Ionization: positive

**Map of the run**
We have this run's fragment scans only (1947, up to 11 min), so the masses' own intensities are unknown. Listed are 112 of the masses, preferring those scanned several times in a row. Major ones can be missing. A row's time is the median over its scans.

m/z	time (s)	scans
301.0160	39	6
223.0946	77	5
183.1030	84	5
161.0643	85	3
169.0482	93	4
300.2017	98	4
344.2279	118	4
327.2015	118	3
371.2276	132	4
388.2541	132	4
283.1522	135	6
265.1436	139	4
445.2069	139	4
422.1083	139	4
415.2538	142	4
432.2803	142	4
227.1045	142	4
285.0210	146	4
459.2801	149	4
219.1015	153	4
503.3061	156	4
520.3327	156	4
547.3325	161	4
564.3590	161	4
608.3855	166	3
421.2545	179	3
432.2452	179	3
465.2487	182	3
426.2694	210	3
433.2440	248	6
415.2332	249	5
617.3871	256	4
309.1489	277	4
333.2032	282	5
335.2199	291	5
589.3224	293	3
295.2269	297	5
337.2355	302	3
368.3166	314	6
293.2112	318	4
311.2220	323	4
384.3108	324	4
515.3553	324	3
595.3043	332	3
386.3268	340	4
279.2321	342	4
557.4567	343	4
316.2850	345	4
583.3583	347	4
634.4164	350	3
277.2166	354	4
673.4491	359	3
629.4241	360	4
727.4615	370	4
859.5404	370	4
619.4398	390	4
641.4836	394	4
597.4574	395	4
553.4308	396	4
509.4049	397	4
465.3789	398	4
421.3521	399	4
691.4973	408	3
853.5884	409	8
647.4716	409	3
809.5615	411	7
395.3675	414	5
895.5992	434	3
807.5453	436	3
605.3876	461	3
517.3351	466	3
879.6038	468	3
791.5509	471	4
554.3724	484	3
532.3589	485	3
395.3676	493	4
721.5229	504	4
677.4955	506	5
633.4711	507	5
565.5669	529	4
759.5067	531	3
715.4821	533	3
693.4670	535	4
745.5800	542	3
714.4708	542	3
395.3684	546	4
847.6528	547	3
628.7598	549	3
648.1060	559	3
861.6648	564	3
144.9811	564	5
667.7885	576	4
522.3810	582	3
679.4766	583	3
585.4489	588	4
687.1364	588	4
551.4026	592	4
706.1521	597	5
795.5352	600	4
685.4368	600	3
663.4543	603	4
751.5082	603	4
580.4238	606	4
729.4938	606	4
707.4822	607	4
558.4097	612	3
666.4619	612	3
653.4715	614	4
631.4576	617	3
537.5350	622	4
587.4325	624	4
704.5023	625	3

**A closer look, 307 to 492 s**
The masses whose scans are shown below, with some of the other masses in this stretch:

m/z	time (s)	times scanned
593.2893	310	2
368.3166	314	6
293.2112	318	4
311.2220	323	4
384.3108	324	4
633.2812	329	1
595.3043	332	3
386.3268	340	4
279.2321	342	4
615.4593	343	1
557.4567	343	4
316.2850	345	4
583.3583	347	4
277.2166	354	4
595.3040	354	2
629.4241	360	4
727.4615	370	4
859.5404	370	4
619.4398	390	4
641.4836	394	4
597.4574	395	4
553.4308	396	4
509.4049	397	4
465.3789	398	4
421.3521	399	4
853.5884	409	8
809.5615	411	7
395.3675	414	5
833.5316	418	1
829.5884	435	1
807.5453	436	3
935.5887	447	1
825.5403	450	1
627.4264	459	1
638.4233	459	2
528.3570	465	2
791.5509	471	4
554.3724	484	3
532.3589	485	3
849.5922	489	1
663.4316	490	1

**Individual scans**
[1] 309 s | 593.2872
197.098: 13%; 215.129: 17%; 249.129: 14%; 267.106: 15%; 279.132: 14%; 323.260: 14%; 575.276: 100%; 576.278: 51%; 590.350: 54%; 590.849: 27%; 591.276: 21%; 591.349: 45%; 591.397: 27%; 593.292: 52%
Losses from the precursor: H2O to 575.276. No confident formula. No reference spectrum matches.

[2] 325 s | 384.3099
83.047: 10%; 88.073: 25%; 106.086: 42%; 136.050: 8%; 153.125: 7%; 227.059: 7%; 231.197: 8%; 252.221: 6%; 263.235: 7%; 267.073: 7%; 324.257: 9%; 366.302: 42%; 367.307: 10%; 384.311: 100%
The ion is C22H42NO4+. A better scan would help confirm this.

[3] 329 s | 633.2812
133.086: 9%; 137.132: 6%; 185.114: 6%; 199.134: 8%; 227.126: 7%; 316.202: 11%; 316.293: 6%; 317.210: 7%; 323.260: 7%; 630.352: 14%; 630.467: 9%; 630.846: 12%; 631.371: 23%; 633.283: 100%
Low-mass fragments fit 137.132 C10H17+, 133.086 C6H13O3+. No confident formula. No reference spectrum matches.

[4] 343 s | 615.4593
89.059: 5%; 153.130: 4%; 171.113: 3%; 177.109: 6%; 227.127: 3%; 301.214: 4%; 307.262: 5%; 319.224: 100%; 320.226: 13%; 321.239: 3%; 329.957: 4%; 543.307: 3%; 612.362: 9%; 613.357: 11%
Best ion formula, uncertain: C36H64NaO6+.
Assigned peaks: 319.224 = C18H32NaO3+; 307.262 = C20H35O2+

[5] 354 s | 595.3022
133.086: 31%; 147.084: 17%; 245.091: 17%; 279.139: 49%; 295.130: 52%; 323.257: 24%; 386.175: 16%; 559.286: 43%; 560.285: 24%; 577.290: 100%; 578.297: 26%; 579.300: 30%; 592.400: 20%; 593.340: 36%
Losses from the precursor: H2O to 577.290. Tentative formulas, best first: C28H48N2NaO8S+, score 0.88. The first would be C28H48N2O8S as [M+Na]+. Assuming C28H48N2NaO8S+: peaks explained: 577.290 C28H46N2NaO7S+, 386.175 C20H29NNaO3S+, 323.257 C20H35O3+, 245.091 C13H13N2O3+, 147.084 C7H15OS+. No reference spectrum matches.

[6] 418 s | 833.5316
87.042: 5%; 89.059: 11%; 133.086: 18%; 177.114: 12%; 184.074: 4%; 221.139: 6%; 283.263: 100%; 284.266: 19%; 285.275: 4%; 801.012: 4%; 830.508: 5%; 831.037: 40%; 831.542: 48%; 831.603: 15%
Low-mass fragments fit 133.086 C6H13O3+, 89.059 C4H9O2+. No confident formula. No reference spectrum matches.

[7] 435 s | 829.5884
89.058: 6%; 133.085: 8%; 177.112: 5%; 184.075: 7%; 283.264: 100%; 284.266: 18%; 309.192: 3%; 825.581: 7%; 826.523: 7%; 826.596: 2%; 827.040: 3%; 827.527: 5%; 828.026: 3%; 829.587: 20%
Best ion formula, uncertain: C42H85O15+. Another ion of the same compound would help confirm this.

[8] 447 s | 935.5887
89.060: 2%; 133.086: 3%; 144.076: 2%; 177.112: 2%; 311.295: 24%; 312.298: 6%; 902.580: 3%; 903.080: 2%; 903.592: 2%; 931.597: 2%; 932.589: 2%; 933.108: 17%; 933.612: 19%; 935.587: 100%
Low-mass fragments fit 144.076 C5H10N3O2+, 133.086 C6H13O3+, 89.060 C4H9O2+. No confident formula. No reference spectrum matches.

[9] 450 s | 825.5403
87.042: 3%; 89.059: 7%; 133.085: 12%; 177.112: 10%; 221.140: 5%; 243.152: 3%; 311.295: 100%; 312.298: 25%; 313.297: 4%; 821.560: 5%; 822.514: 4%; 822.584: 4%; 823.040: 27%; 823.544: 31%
Low-mass fragments fit 133.085 C6H13O3+, 89.059 C4H9O2+. No confident formula. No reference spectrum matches.

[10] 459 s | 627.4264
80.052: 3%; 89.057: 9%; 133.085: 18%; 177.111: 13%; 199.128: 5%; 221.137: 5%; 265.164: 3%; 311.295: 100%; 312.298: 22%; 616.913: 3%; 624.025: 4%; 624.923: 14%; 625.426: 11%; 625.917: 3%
Tentative formulas, best first: C38H59O7+, score 0.43. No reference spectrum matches.

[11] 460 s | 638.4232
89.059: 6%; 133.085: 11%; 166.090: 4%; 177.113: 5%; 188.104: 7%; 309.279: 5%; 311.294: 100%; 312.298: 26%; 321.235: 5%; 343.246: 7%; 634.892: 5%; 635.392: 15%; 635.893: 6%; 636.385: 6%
Low-mass fragments fit 133.085 C6H13O3+, 89.059 C4H9O2+. No confident formula. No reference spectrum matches.

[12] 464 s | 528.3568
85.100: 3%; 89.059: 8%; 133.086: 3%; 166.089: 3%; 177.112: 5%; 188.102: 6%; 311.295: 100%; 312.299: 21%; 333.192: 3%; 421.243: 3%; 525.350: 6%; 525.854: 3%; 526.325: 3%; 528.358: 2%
Best ion formula, uncertain: C25H54NO8S+.
Assigned peaks: 528.358 = precursor; 311.295 = C20H39O2+; 177.112 = C8H17O4+; 89.059 = C4H9O2+
Candidates for C25H50O8S [M+NH4]+, with the chance of each: CCCCCCCCCCCCCCCCCC(=O)OCCOCC(O)COCCS(=O)(=O)O (in silico): 15%; not listed: 85%

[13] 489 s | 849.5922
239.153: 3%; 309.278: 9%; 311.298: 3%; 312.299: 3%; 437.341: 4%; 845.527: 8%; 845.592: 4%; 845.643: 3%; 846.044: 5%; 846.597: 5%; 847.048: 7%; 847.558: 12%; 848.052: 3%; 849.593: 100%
No confident formula. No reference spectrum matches.

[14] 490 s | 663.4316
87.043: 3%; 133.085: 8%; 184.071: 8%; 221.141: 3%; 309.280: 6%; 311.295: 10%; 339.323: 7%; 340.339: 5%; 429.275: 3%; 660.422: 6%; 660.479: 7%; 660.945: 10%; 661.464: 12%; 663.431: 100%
Losses from the precursor: C12H20O10 to 339.323. No confident formula. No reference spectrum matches.

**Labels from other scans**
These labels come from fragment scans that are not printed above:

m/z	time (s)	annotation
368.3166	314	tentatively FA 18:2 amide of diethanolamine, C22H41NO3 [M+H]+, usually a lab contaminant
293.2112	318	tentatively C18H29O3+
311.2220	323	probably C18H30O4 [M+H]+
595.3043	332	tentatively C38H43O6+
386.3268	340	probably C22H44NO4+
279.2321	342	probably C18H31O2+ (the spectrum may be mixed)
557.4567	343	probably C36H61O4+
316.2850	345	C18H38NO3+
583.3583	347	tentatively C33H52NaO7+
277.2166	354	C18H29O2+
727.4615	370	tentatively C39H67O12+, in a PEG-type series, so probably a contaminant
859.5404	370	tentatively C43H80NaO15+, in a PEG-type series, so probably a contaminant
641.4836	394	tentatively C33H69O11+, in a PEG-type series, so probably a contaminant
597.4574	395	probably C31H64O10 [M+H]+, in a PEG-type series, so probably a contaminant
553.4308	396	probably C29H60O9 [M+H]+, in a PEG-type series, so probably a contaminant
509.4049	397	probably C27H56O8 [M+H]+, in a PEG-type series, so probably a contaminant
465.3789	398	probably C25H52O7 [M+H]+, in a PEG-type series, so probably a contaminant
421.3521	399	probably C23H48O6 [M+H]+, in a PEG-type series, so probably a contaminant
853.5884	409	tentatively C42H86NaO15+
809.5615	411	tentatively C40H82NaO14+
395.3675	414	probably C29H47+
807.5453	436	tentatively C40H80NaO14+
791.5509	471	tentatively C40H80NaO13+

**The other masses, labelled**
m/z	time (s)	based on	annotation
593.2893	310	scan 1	unknown
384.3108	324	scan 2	probably C22H42NO4+
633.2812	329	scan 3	unknown
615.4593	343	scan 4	tentatively C36H64NaO6+
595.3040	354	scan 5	unknown
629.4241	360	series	likely a PEG-type polymer or detergent, in a series with steps of C2H4O
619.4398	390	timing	probably [M+Na]+ of the molecule that gives 597.4574 (C31H64O10), in a PEG-type series, so probably a contaminant
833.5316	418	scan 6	unknown
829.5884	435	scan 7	tentatively C42H85O15+
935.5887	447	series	likely a PEG-type polymer or detergent, in a series with steps of C2H4O
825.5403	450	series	likely a PEG-type polymer or detergent, in a series with steps of C2H4O
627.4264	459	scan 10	unknown
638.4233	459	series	likely a PEG-type polymer or detergent, in a series with steps of C2H4O
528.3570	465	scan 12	tentatively C25H54NO8S+, in a PEG-type series, so probably a contaminant
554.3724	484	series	likely a PEG-type polymer or detergent, in a series with steps of C2H4O
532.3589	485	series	likely a PEG-type polymer or detergent, in a series with steps of C2H4O
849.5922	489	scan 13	unknown
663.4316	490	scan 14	unknown

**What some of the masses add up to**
- At 395 s, 2 masses probably come from one molecule, C31H64O10, in a PEG-type series, so probably a contaminant: 597.4574 [M+H]+ and 619.4398 [M+Na]+.